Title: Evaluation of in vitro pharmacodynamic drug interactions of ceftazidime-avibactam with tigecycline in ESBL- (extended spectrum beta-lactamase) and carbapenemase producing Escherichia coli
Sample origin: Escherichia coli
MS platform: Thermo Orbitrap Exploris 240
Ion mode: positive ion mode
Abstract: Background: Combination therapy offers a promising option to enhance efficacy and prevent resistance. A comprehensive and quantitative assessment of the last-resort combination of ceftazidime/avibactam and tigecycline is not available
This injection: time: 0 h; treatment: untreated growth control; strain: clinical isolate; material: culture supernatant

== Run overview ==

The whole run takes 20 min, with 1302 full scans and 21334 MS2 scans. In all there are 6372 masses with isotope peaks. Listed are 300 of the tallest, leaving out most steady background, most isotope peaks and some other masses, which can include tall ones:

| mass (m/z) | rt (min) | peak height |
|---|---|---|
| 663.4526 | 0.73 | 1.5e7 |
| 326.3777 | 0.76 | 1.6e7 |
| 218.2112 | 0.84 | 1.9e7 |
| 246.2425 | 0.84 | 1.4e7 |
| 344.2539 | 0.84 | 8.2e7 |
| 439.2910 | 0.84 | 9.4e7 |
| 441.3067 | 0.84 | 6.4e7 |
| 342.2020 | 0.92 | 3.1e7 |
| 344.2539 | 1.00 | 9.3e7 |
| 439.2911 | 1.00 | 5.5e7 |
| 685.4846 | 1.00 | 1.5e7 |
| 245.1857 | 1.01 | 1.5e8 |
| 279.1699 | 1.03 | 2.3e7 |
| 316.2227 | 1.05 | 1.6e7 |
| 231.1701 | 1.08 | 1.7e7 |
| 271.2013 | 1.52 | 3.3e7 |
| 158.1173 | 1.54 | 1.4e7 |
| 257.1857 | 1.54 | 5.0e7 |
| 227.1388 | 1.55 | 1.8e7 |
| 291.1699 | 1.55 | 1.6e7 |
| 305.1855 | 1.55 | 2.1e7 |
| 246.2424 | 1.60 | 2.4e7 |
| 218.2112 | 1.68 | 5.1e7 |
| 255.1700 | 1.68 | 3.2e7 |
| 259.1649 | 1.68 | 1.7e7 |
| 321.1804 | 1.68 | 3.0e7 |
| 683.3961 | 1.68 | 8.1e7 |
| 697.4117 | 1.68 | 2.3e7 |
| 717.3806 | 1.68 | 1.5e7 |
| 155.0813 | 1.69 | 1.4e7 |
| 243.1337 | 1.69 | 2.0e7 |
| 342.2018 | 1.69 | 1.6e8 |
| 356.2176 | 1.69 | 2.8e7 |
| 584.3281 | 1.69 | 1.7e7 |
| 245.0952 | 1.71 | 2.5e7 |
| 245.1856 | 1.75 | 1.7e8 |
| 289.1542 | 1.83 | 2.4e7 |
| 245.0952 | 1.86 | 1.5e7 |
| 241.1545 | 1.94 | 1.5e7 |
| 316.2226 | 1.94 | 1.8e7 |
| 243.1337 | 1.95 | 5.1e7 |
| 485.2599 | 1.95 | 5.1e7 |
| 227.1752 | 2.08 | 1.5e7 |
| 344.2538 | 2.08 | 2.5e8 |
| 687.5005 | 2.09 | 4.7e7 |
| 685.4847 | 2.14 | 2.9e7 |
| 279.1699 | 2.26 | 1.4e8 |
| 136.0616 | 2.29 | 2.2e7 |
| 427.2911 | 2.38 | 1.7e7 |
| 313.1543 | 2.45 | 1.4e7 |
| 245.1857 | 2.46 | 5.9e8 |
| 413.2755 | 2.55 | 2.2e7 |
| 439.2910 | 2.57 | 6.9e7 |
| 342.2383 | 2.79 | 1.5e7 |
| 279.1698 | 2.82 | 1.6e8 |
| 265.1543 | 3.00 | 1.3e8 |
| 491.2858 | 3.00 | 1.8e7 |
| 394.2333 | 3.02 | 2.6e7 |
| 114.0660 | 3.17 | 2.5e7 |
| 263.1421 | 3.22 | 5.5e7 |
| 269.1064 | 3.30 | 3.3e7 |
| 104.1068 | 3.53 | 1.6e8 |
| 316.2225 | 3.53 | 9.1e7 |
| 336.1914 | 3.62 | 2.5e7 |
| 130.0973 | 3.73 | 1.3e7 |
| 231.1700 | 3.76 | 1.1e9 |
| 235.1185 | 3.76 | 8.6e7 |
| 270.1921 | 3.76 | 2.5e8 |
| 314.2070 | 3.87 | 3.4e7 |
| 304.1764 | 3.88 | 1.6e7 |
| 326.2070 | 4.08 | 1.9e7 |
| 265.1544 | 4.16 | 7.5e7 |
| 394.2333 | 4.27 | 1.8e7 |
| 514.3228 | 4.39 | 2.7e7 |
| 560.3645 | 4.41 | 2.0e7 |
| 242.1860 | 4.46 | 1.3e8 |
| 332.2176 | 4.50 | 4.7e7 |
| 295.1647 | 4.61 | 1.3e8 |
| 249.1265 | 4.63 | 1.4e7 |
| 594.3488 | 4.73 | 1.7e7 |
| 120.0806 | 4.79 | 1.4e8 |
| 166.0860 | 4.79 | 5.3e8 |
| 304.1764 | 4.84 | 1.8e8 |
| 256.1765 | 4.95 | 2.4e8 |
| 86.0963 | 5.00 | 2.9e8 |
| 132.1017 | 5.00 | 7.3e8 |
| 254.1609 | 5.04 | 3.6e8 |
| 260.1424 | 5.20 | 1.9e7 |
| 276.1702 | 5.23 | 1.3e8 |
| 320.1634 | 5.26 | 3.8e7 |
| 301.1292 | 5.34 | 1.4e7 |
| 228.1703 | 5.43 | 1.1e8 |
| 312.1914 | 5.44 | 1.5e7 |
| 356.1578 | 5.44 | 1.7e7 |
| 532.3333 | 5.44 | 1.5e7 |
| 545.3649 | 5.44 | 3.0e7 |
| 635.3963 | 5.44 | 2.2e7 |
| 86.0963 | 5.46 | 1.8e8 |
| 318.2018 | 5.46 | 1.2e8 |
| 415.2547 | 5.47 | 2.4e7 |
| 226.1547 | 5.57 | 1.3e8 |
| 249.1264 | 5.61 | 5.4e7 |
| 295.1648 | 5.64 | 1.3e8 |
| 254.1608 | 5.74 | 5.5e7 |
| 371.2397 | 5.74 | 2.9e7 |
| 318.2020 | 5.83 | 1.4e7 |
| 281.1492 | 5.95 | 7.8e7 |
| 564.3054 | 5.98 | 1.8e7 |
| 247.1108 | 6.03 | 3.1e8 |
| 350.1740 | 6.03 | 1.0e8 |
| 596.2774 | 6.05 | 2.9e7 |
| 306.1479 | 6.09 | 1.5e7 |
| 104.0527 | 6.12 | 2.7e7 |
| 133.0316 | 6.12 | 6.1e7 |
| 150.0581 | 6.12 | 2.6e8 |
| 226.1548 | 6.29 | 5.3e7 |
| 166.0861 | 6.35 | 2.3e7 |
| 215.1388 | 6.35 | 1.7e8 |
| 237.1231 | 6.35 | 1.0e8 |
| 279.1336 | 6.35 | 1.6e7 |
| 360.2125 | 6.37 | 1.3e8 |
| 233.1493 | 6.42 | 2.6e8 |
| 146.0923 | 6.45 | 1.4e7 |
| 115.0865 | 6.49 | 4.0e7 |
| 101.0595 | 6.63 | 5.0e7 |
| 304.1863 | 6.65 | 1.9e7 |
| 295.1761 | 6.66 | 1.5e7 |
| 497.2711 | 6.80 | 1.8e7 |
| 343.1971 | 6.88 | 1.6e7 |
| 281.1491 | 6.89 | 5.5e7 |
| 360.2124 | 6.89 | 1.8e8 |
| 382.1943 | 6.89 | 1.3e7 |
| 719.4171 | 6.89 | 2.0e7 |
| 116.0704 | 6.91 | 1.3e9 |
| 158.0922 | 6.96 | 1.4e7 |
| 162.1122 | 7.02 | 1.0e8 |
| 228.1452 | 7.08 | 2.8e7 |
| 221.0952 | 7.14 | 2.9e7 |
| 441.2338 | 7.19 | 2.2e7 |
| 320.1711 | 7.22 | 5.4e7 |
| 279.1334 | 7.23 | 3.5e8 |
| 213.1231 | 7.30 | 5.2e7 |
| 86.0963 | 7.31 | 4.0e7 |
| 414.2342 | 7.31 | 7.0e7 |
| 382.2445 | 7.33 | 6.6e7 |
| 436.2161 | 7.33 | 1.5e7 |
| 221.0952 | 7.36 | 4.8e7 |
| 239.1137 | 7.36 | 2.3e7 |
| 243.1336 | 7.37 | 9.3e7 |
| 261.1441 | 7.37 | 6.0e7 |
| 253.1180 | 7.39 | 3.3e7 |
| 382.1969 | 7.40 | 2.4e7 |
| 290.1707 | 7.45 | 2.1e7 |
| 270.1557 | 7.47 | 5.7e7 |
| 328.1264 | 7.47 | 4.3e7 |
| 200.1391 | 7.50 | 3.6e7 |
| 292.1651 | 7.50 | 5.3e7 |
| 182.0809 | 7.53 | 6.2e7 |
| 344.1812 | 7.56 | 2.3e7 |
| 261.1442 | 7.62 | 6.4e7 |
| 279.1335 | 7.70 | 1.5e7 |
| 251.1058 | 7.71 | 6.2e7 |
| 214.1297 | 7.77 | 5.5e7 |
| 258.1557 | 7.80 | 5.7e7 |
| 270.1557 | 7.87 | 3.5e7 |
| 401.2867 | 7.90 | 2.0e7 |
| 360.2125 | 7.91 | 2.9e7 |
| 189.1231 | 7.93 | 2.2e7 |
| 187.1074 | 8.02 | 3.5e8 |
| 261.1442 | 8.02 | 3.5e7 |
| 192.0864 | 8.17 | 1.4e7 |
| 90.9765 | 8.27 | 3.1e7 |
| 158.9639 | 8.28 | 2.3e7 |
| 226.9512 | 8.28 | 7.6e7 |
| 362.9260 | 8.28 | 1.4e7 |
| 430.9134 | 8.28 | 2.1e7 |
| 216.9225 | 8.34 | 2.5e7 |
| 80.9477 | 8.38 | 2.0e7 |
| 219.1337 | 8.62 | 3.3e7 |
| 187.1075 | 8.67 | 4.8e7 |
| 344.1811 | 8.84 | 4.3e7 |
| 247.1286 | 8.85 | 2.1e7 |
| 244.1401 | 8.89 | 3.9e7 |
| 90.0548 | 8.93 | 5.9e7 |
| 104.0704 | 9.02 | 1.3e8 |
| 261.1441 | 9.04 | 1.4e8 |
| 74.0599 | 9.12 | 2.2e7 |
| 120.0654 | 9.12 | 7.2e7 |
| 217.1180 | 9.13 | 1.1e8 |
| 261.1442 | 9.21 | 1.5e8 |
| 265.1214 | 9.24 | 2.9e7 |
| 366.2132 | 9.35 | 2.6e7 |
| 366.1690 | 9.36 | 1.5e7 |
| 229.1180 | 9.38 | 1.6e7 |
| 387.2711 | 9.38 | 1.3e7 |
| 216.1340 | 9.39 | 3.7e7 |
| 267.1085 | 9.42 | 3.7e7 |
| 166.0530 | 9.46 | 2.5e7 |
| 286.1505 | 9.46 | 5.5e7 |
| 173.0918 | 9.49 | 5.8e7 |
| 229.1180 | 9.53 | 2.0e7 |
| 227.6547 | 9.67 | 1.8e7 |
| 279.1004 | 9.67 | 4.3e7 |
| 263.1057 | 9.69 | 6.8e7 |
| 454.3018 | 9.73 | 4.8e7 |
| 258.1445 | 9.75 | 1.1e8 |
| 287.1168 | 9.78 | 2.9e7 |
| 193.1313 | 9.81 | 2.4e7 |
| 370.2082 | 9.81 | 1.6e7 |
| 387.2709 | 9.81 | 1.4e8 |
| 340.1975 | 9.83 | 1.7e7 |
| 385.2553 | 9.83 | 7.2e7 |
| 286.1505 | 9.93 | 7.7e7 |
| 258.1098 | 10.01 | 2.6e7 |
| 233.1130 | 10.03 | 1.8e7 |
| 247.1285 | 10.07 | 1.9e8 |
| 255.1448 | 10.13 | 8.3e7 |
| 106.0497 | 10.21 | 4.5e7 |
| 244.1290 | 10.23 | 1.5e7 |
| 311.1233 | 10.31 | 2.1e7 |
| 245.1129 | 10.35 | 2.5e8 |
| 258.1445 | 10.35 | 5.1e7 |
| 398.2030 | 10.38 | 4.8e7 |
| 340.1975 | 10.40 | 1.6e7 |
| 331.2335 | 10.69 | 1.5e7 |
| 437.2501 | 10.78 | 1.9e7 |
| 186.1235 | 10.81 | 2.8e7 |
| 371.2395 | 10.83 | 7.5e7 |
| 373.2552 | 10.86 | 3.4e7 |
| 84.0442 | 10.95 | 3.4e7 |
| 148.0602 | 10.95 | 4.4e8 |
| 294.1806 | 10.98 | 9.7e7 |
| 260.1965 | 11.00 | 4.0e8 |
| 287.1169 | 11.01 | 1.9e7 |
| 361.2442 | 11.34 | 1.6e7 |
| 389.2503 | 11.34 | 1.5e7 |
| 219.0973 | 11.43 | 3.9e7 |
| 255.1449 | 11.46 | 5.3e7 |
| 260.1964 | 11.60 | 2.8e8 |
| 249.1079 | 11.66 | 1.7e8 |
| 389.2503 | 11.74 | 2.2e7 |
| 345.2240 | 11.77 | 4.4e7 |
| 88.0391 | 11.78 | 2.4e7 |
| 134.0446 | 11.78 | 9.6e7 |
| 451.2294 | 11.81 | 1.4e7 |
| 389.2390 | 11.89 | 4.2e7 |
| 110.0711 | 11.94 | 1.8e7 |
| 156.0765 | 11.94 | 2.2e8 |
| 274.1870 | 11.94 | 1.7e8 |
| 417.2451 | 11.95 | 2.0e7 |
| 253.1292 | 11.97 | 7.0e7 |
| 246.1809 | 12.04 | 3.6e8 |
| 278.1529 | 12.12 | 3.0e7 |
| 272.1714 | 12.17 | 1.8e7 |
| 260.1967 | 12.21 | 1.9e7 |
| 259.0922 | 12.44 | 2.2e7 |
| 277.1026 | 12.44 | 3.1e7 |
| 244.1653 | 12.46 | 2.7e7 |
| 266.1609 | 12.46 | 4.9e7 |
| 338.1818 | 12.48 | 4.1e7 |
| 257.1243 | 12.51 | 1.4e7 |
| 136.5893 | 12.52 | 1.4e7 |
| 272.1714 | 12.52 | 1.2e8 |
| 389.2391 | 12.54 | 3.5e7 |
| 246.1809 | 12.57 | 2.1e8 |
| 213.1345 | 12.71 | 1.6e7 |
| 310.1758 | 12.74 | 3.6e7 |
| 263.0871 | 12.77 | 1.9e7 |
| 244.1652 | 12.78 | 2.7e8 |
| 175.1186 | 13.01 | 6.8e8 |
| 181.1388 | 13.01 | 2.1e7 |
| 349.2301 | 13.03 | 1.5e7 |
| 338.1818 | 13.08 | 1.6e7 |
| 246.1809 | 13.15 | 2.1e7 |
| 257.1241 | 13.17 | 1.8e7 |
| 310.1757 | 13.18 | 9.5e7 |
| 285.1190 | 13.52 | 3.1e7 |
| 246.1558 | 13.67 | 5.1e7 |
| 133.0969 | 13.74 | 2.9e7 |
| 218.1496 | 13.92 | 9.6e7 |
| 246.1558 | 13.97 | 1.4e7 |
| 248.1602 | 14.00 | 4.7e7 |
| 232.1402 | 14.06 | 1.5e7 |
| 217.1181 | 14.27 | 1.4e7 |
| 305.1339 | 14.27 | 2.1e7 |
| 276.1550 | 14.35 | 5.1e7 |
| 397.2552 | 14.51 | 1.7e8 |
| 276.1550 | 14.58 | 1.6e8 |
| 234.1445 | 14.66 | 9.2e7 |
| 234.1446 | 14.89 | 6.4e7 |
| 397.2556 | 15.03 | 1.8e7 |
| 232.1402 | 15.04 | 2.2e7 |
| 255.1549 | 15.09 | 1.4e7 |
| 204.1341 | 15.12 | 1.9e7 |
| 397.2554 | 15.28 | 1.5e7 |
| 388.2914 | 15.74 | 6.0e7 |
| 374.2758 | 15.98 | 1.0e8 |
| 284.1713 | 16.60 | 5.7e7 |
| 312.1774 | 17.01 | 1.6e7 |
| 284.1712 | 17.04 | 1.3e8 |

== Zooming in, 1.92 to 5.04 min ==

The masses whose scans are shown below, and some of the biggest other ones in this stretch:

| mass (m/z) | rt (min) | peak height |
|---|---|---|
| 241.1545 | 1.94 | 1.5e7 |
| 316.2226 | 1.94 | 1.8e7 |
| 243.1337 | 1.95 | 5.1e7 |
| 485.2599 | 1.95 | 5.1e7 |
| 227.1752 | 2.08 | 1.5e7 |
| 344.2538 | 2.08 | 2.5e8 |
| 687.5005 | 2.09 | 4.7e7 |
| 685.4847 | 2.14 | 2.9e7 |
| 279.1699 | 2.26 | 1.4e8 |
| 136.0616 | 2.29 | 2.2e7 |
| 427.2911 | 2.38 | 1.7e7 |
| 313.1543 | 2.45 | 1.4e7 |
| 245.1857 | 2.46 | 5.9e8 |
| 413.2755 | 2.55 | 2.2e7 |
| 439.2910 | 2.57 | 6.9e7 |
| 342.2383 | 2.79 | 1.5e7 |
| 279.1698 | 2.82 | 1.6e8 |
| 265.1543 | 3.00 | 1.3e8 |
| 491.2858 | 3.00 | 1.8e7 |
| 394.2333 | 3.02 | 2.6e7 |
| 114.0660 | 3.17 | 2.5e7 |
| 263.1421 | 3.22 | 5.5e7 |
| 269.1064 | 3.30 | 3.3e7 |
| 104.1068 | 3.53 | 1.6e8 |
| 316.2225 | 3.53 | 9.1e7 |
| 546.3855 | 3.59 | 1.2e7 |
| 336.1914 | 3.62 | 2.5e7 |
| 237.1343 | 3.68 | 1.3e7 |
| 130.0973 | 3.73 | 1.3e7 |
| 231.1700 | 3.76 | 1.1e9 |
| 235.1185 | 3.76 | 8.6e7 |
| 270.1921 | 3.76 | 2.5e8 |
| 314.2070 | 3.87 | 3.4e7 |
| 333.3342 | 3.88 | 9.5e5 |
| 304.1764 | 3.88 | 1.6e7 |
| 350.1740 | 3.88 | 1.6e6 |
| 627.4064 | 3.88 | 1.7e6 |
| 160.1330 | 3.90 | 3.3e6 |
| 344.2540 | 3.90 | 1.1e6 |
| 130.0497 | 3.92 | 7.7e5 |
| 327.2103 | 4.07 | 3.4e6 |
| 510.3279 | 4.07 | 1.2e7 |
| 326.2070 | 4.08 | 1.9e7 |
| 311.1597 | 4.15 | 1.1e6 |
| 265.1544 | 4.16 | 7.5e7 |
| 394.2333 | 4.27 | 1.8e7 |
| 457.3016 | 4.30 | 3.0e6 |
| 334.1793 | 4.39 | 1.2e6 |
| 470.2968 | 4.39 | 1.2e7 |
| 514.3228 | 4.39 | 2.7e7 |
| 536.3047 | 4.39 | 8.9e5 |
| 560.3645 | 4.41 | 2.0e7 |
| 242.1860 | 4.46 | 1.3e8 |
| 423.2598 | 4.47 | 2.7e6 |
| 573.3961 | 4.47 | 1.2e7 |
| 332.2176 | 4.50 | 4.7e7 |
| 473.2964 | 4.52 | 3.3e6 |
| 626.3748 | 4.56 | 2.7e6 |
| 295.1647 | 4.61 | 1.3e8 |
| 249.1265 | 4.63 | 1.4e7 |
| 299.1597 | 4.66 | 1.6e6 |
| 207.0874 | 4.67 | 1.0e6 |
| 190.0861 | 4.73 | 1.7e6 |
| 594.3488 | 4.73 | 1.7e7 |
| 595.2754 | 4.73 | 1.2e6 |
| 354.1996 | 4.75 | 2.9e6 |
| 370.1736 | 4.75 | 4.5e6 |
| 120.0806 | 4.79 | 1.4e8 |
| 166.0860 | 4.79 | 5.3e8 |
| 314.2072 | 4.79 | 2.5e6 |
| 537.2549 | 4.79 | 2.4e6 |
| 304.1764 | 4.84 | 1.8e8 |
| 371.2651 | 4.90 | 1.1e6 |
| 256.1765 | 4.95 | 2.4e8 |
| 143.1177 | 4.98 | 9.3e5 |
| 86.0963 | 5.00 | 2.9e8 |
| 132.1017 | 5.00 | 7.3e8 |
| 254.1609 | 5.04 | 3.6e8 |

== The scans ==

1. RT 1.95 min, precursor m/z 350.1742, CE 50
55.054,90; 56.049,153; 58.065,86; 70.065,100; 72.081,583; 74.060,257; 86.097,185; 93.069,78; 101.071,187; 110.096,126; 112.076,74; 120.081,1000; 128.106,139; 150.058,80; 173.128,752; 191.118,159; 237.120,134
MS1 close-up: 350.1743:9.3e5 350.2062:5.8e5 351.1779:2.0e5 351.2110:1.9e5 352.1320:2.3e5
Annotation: Ion formula probably C14H28N3O5S+.
Annotated peaks: 55.054: C4H7+; 56.049: C3H6N+; 58.065: C3H8N+; 70.065: C4H8N+; 72.081: C4H10N+; 74.060: C3H8NO+; 86.097: C5H12N+; 93.069: C7H9+; 101.071: C4H9N2O+; 110.096: C7H12N+; 112.076: C6H10NO+; 120.081: C8H10N+; 128.106: C7H14NO+; 150.058: C5H12NO2S+; 173.128: C8H17N2O2+; 191.118: C11H15N2O+

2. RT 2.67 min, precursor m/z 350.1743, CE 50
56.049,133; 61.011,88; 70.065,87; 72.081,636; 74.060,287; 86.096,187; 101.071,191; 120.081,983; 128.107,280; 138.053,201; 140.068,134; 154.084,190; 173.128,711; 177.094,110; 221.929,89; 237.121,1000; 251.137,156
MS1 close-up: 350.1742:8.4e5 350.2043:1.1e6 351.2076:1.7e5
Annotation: Small ions: 173.128 C8H17N2O2+, 128.107 C7H14NO+, 120.081 C8H10N+, 101.071 C4H9N2O+, 86.096 C5H12N+, 74.060 C3H8NO+, 72.081 C4H10N+, 70.065 C4H8N+, 56.049 C3H6N+. The spectrum may be mixed.

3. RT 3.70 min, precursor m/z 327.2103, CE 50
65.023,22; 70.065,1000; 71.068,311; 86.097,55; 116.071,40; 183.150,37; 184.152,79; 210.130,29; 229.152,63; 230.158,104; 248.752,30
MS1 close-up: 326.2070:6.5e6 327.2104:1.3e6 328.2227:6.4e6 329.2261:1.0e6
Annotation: C16H28N3O4+; most likely C16H27N3O4 as [M+H]+. No structure assigned. The selected precursor is its M+1 isotope peak.

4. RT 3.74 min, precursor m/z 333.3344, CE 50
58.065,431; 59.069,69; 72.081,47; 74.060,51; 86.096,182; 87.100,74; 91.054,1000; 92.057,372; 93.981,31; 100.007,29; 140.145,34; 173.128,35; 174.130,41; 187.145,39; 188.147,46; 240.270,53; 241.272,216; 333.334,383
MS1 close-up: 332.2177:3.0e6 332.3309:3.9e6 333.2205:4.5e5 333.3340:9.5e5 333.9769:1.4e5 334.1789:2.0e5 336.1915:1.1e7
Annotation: Likely Benzyl-dimethyl-tetradecylammonium, CCCCCCCCCCCCCC[N+](C)(C)Cc1ccccc1 or a close isomer (C23H42N, [M]+). Likely class: Benzene and substituted derivatives. The selected precursor is its M+1 isotope peak.

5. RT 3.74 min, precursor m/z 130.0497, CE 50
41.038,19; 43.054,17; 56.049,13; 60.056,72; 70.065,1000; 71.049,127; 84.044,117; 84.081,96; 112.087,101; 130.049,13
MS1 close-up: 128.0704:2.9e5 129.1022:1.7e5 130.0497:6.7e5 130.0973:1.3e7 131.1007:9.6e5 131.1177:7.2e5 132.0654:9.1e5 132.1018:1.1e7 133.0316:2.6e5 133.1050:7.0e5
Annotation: The ion is C5H8NO3+. Likely class: Carboxylic acids and derivatives.
Possible structures (probability): Pyroglutamic acid, O=C1CCC(C(=O)O)N1 as [M+H]+ 0.37; glutamic acid, NC(CCC(=O)O)C(=O)O as [M+H-H2O]+ 0.09; 4-Oxoproline, O=C1CNC(C(=O)O)C1 as [M+H]+ 0.04; other 0.50
Annotated peaks: 71.049: C4H7O+ (loss of CHNO2); 84.044: C4H6NO+ (loss of CH2O2); 130.049: precursor

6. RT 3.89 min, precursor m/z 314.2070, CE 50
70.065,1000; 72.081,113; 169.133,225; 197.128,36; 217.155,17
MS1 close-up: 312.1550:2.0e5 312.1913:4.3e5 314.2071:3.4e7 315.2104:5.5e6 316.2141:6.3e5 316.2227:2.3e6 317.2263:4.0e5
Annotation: Tentatively Pro-Val-Val, CC(C)C(NC(=O)C(NC(=O)C1CCCN1)C(C)C)C(=O)O or a related isomer (C15H27N3O4, [M+H]+).
Annotated peaks: 70.065: C4H8N+; 72.081: C4H10N+; 169.133: C9H17N2O+

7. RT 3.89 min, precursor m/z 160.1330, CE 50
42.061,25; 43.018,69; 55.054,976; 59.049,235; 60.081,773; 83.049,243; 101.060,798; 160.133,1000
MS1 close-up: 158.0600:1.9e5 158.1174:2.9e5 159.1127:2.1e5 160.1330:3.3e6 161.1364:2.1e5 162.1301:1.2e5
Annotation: The ion is C8H18NO2+.
Annotated peaks: 43.018: C2H3O+; 55.054: C4H7+; 59.049: C3H7O+; 60.081: C3H10N+; 83.049: C5H7O+; 101.060: C5H9O2+ (loss of C3H9N); 160.133: precursor

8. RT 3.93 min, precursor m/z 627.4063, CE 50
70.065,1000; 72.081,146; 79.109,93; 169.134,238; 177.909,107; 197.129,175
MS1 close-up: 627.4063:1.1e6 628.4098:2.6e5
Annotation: Elutes with scan 6, and together they fit one molecule, C15H27N3O4, as [M+H]+ there and [2M+H]+ here. So this ion is probably C30H55N6O8+.
Annotated peaks: 70.065: C4H8N+; 72.081: C4H10N+; 169.134: C9H17N2O+; 197.129: C10H17N2O2+

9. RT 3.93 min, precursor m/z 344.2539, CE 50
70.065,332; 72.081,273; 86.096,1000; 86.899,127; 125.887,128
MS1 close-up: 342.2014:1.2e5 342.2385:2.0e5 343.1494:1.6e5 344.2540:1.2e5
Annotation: The ion is C17H34N3O4+.
Possible structures for C17H33N3O4 [M+H]+ (probability): Ile-Val-Ile, CCC(C)C(N)C(=O)NC(C(=O)NC(C(=O)O)C(C)CC)C(C)C 0.15; Ile-Ile-Val, CCC(C)C(N)C(=O)NC(C(=O)NC(C(=O)O)C(C)C)C(C)CC 0.07; Leu-Ile-Val, CCC(C)C(NC(=O)C(N)CC(C)C)C(=O)NC(C(=O)O)C(C)C 0.07; other 0.71
Annotated peaks: 70.065: C4H8N+; 72.081: C4H10N+; 86.096: C5H12N+

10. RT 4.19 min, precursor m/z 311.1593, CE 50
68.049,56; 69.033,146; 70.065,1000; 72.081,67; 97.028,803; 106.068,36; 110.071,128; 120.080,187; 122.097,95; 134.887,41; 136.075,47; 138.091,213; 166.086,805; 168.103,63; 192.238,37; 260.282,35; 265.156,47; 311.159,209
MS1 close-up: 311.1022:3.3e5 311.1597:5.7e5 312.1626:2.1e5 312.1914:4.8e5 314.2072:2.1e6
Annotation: The ion is C15H23N2O5+.
Annotated peaks: 68.049: C4H6N+; 69.033: C4H5O+; 70.065: C4H8N+; 72.081: C4H10N+; 97.028: C5H5O2+; 120.080: C8H10N+; 122.097: C8H12N+; 136.075: C8H10NO+; 138.091: C8H12NO+; 166.086: C9H12NO2+; 168.103: C9H14NO2+; 311.159: precursor

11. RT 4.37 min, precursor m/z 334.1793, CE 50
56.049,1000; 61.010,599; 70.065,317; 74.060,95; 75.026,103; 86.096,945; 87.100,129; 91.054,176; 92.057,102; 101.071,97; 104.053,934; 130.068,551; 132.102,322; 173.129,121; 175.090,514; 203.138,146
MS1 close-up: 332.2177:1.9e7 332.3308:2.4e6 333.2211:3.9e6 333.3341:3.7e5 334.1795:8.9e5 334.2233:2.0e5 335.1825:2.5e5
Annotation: C14H28N3O4S+; most likely C14H27N3O4S as [M+H]+. No structure assigned. Likely class: Carboxylic acids and derivatives.
Annotated peaks: 56.049: C3H6N+; 61.010: C2H5S+; 70.065: C4H8N+; 74.060: C3H8NO+; 75.026: C3H7S+; 86.096: C5H12N+; 91.054: C7H7+; 101.071: C4H9N2O+; 104.053: C4H10NS+; 130.068: C6H12NS+; 132.102: C6H14NO2+; 173.129: C8H17N2O2+; 175.090: C7H15N2OS+

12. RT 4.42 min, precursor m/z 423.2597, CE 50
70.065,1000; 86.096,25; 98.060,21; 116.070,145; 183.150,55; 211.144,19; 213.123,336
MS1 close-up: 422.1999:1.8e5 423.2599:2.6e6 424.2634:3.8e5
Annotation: C21H35N4O5+; most likely C21H34N4O5 as [M+H]+. No structure assigned. Likely class: Polypeptides.
Possible structures for C21H34N4O5 [M+H]+ (probability): CC(C)CC(NC(=O)C1CCCN1)C(=O)N1CCCC1C(=O)N1CCCC1C(=O)O (in silico) 0.07; CCC(C)C(NC(=O)C1CCCN1)C(=O)N1CCCC1C(=O)N1CCCC1C(=O)O (in silico) 0.06; other 0.87
Annotated peaks: 70.065: C4H8N+; 116.070: C5H10NO2+; 213.123: C10H17N2O3+

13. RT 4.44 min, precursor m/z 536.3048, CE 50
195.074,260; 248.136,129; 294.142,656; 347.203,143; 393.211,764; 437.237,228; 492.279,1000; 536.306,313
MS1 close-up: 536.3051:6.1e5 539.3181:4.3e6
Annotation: C24H43N5NaO7+; most likely C24H43N5O7 as [M+Na]+. No structure assigned. Likely class: Polypeptides.
Possible structures for C24H43N5O7 [M+Na]+ (probability): CC(C)C(N)C(=O)N1CCCC1C(=O)NC(C(=O)NC(C(=O)NC(C(=O)O)C(C)C)C(C)C)C(C)O (in silico) 0.08; CC(C)C(NC(=O)C(NC(=O)C(NC(=O)C(NC(=O)C1CCCN1)C(C)O)C(C)C)C(C)C)C(=O)O (in silico) 0.08; other 0.84
Annotated peaks: 195.074: C7H12N2NaO3+; 248.136: C11H19N3NaO2+; 294.142: C12H21N3NaO4+; 347.203: C15H32NaO7+; 393.211: C17H30N4NaO5+; 437.237: C19H34N4NaO6+ (loss of C5H9NO); 492.279: C22H39N5NaO6+ (loss of C2H4O); 536.306: precursor

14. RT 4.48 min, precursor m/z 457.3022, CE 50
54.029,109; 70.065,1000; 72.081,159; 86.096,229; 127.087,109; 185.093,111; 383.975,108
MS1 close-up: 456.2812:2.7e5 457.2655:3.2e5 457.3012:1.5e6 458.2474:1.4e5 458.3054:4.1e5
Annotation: Small ions: 127.087 C6H11N2O+, 86.096 C5H12N+, 72.081 C4H10N+, 70.065 C4H8N+.

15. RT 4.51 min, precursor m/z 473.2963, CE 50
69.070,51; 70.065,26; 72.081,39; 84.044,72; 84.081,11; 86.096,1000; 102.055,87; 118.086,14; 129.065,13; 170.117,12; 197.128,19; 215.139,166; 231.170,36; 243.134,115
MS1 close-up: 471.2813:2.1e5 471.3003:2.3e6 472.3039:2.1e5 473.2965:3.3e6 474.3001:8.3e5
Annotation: The ion is C22H41N4O7+.
Annotated peaks: 69.070: C5H9+; 84.044: C4H6NO+; 86.096: C5H12N+; 102.055: C4H8NO2+; 215.139: C10H19N2O3+; 243.134: C11H19N2O4+

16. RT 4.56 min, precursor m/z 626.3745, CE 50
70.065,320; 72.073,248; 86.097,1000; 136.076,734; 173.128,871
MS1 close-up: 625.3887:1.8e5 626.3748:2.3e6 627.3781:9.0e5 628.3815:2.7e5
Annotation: Small ions: 173.128 C8H17N2O2+, 86.097 C5H12N+, 70.065 C4H8N+.

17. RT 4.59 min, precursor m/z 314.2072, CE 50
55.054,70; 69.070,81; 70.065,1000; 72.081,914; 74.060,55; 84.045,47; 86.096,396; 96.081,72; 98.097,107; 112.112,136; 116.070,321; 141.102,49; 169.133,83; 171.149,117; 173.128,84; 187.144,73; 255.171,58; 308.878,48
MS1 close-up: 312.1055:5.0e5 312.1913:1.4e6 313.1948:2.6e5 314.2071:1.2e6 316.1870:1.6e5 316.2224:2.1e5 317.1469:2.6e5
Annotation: C15H28N3O4+; most likely C15H27N3O4 as [M+H]+. No structure assigned. Likely class: Carboxylic acids and derivatives.
Possible structures for C15H27N3O4 [M+H]+ (probability): Val-Val-Pro, CC(C)C(N)C(=O)NC(C(=O)N1CCCC1C(=O)O)C(C)C 0.45; other 0.55
Annotated peaks: 55.054: C4H7+; 69.070: C5H9+; 70.065: C4H8N+; 72.081: C4H10N+; 74.060: C3H8NO+; 84.045: C4H6NO+; 86.096: C5H12N+; 96.081: C6H10N+; 98.097: C6H12N+; 112.112: C7H14N+; 116.070: C5H10NO2+; 141.102: C7H13N2O+; 169.133: C9H17N2O+; 171.149: C9H19N2O+; 173.128: C8H17N2O2+; 187.144: C9H19N2O2+

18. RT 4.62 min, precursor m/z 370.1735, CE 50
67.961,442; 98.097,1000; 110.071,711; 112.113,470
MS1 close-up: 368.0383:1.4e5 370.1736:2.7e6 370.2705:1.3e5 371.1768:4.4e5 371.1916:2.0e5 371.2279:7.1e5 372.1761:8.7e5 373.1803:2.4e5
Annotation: C15H29KN3O5+; most likely C15H29N3O5 as [M+K]+. No structure assigned. Likely class: Carboxylic acids and derivatives. Another ion of the same compound would help confirm this.
Annotated peaks: 98.097: C6H12N+; 110.071: C5H8N3+; 112.113: C7H14N+

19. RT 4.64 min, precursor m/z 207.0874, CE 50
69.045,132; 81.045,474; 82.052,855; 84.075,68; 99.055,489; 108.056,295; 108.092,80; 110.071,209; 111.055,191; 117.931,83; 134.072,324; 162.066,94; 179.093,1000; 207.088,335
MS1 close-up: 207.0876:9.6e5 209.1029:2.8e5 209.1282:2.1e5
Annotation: The ion is C9H11N4O2+.
Annotated peaks: 69.045: C3H5N2+; 81.045: C4H5N2+; 99.055: C4H7N2O+; 108.056: C5H6N3+ (loss of C4H5NO2); 110.071: C5H8N3+ (loss of C4H3NO2); 111.055: C5H7N2O+ (loss of C4H4N2O); 134.072: C7H8N3+ (loss of C2H3NO2); 162.066: C8H8N3O+ (loss of CH3NO); 179.093: C8H11N4O+ (loss of CO); 207.088: precursor

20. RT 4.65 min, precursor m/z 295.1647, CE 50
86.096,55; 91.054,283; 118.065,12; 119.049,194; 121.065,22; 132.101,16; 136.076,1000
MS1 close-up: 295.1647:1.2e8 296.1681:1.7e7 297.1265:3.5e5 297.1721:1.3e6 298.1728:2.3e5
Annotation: The ion is C15H23N2O4+. Likely class: Carboxylic acids and derivatives.
Annotated peaks: 86.096: C5H12N+; 91.054: C7H7+; 119.049: C8H7O+; 136.076: C8H10NO+

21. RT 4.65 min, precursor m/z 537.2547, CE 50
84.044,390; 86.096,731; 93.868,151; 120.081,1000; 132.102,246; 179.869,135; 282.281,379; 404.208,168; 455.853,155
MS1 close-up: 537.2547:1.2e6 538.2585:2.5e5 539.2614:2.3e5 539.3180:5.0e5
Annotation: C25H37N4O9+; most likely C25H36N4O9 as [M+H]+. No structure assigned. Likely class: Polypeptides.
Possible structures for C25H36N4O9 [M+H]+ (probability): CCC(C)C(NC(=O)C(CCC(=O)O)NC(=O)C(CCC(=O)O)NC(=O)C(N)Cc1ccccc1)C(=O)O 0.17; other 0.83
Annotated peaks: 84.044: C4H6NO+; 86.096: C5H12N+; 120.081: C8H10N+; 132.102: C6H14NO2+

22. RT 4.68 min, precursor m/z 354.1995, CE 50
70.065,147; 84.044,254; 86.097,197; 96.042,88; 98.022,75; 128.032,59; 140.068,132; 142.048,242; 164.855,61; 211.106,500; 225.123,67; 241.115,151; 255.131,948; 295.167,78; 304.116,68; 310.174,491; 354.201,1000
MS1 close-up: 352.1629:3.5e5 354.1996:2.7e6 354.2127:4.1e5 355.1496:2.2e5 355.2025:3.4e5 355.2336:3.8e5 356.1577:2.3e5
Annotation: Elutes with scan 18, and together they fit one molecule, C15H29N3O5, as [M+K]+ there and [M+Na]+ here. So this ion is probably C15H29N3NaO5+.
Annotated peaks: 70.065: C4H8N+; 84.044: C4H6NO+; 86.097: C5H12N+; 96.042: C3H7NNaO+; 98.022: C2H5NNaO2+; 128.032: C3H7NNaO3+; 140.068: C5H11NNaO2+; 142.048: C4H9NNaO3+; 211.106: C8H16N2NaO3+; 225.123: C11H17N2O3+; 241.115: C9H18N2NaO4+; 255.131: C10H20N2NaO4+ (loss of C5H9NO); 310.174: C13H25N3NaO4+ (loss of C2H4O); 354.201: precursor

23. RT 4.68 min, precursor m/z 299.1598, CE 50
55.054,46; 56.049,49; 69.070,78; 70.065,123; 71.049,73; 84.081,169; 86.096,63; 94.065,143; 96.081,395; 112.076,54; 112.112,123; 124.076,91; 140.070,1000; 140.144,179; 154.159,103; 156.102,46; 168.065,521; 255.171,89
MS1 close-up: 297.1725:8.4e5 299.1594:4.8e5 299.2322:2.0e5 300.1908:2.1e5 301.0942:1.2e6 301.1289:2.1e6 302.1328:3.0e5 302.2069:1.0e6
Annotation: C14H23N2O5+; most likely C14H22N2O5 as [M+H]+. No structure assigned.
Annotated peaks: 55.054: C4H7+; 56.049: C3H6N+; 69.070: C5H9+; 70.065: C4H8N+; 71.049: C4H7O+; 84.081: C5H10N+; 86.096: C5H12N+; 94.065: C6H8N+; 96.081: C6H10N+; 112.076: C6H10NO+; 112.112: C7H14N+; 124.076: C7H10NO+; 140.070: C7H10NO2+; 140.144: C9H18N+; 154.159: C10H20N+; 156.102: C8H14NO2+; 168.065: C8H10NO3+; 255.171: C13H23N2O3+ (loss of CO2)

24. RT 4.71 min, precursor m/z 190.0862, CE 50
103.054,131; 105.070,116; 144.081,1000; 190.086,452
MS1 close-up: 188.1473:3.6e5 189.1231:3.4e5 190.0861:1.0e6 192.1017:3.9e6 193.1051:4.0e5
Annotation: C11H12NO2+; most likely C11H11NO2 as [M+H]+. No structure assigned.
Annotated peaks: 103.054: C8H7+ (loss of C3H5NO2); 105.070: C8H9+ (loss of C3H3NO2); 144.081: C10H10N+ (loss of CH2O2); 190.086: precursor

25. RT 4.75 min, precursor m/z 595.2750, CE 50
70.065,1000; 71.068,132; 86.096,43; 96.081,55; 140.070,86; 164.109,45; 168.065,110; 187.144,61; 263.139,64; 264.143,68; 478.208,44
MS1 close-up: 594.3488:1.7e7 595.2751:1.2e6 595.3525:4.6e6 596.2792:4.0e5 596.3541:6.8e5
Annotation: Small ions: 168.065 C8H10NO3+, 96.081 C6H10N+, 70.065 C4H8N+. Candidate ion formulas, none certain: C32H40FN4O4S+, score 0.19. The spectrum may be mixed.

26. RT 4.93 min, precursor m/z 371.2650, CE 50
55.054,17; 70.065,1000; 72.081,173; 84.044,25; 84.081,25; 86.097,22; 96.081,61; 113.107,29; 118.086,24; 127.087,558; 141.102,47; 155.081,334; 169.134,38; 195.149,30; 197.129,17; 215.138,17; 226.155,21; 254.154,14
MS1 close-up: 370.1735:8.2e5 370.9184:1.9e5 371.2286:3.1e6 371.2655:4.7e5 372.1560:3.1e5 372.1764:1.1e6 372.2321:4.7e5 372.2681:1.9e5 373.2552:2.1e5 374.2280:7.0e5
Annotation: Ion formula probably C18H35N4O4+. The spectrum may be mixed.
Annotated peaks: 70.065: C4H8N+; 72.081: C4H10N+; 96.081: C6H10N+; 127.087: C6H11N2O+; 141.102: C7H13N2O+; 155.081: C7H11N2O2+

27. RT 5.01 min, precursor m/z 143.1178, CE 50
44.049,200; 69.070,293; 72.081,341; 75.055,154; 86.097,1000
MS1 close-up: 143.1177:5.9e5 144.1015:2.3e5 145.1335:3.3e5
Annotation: C7H15N2O+; most likely C7H14N2O as [M+H]+. No structure assigned. Likely class: Carboxylic acids and derivatives.
Annotated peaks: 44.049: C2H6N+ (loss of C5H9NO); 69.070: C5H9+ (loss of C2H6N2O); 72.081: C4H10N+ (loss of C3H5NO); 75.055: C2H7N2O+ (loss of C5H8); 86.097: C5H12N+ (loss of C2H3NO)

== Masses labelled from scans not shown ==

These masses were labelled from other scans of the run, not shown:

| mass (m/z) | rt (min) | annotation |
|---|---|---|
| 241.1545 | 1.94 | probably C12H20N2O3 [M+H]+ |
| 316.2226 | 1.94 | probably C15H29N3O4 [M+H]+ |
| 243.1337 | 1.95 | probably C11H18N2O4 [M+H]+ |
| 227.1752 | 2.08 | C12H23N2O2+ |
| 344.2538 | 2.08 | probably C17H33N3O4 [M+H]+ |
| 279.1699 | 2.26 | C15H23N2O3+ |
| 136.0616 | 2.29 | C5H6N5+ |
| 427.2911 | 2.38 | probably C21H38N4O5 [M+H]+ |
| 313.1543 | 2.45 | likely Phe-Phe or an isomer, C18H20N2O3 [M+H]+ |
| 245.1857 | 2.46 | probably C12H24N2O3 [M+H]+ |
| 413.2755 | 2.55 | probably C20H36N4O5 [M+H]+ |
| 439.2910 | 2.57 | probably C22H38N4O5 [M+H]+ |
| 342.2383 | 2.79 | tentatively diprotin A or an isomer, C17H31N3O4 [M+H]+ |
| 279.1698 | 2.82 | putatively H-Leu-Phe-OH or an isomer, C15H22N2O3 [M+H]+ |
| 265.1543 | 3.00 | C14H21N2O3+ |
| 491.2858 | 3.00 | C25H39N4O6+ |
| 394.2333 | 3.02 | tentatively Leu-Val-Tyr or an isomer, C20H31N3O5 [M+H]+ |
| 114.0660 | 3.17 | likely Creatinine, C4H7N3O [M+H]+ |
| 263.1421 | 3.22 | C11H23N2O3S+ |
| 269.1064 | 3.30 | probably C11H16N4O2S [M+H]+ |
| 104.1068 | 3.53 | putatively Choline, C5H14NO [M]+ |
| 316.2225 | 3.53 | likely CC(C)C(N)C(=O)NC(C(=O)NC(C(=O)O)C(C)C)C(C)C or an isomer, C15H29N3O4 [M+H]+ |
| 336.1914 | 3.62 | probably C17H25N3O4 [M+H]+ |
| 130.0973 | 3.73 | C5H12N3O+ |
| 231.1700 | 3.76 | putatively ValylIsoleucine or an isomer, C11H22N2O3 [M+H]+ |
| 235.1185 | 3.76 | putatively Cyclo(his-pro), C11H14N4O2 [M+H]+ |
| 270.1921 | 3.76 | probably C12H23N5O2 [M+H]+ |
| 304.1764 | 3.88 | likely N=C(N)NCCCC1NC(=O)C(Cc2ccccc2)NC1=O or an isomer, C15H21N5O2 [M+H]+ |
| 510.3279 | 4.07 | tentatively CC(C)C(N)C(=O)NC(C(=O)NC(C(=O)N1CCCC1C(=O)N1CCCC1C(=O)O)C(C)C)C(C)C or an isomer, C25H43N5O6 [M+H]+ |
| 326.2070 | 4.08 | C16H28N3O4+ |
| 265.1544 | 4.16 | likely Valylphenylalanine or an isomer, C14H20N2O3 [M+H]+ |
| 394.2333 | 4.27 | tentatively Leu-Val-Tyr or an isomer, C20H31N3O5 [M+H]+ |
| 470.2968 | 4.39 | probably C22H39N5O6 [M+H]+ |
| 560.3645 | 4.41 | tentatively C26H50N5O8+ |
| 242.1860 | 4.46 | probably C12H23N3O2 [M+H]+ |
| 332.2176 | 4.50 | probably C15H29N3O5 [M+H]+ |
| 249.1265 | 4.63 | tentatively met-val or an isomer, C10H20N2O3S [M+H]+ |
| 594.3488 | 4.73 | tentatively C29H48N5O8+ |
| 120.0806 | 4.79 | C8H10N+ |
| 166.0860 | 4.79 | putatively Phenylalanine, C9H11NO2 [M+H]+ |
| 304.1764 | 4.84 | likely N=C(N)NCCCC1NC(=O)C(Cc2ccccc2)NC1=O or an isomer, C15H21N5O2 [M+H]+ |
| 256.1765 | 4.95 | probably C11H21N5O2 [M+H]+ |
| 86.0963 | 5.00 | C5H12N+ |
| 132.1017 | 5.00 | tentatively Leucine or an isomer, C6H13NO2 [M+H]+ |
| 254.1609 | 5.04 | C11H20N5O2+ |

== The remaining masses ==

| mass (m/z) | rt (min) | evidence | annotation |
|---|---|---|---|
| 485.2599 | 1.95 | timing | probably [2M+H]+ of the molecule that gives 243.1337 (C11H18N2O4) |
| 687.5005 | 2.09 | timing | probably [2M+H]+ of the molecule that gives 344.2538 (C17H33N3O4) |
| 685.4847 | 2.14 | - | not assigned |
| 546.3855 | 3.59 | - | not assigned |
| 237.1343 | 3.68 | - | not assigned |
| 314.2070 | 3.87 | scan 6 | tentatively Pro-Val-Val or an isomer, C15H27N3O4 [M+H]+ |
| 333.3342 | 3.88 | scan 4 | perhaps an isotope peak of C23H42N+ |
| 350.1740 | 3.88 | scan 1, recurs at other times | tentatively C14H28N3O5S+ (perhaps background, or a peak's tail) |
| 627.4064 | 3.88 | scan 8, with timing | probably [2M+H]+ of the molecule that gives 314.2070 (tentatively Pro-Val-Val or an isomer) |
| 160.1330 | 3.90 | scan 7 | C8H18NO2+ |
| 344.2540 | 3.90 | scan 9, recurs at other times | C17H34N3O4+ (perhaps background, or a peak's tail) |
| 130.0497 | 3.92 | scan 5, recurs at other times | C5H8NO3+ (perhaps background, or a peak's tail) |
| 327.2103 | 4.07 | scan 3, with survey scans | probably an isotope peak of 326.2070 |
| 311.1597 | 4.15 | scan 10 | C15H23N2O5+ |
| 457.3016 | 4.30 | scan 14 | not assigned |
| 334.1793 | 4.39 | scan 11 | probably C14H27N3O4S [M+H]+ |
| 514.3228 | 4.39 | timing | probably [M+H]+ of the molecule that gives 536.3047 (C24H43N5O7) |
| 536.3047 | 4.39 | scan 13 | probably C24H43N5O7 [M+Na]+ |
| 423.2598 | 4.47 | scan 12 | probably C21H34N4O5 [M+H]+ |
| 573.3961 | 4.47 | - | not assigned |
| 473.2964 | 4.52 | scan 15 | C22H41N4O7+ |
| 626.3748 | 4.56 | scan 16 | not assigned |
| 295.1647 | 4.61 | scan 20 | C15H23N2O4+ |
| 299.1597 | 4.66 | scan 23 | probably C14H22N2O5 [M+H]+ |
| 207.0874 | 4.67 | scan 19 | C9H11N4O2+ |
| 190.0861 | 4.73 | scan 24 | probably C11H11NO2 [M+H]+ |
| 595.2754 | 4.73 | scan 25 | not assigned |
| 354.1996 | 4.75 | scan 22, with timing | probably [M+Na]+ of the molecule that gives 370.1736 (C15H29N3O5) |
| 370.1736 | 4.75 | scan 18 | probably C15H29N3O5 [M+K]+ |
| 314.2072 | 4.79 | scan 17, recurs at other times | probably C15H27N3O4 [M+H]+ (perhaps background, or a peak's tail) |
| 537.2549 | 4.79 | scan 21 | probably C25H36N4O9 [M+H]+ |
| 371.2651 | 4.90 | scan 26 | tentatively C18H35N4O4+ (the spectrum may be mixed) |
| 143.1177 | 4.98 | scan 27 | probably C7H14N2O [M+H]+ |

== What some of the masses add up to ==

- At 1.95 min, 2 masses probably come from one molecule, C11H18N2O4: 243.1337 [M+H]+ and 485.2599 [2M+H]+.
- At 2.08 min, 2 masses probably come from one molecule, C17H33N3O4: 344.2538 [M+H]+ and 687.5005 [2M+H]+.
- At 3.87 min, 2 masses probably come from one molecule, tentatively Pro-Val-Val or an isomer (C15H27N3O4): 314.2070 [M+H]+ and 627.4064 [2M+H]+.
- At 4.39 min, 2 masses probably come from one molecule, C24H43N5O7: 536.3047 [M+Na]+ and 514.3228 [M+H]+.
- At 4.75 min, 2 masses probably come from one molecule, C15H29N3O5: 370.1736 [M+K]+ and 354.1996 [M+Na]+.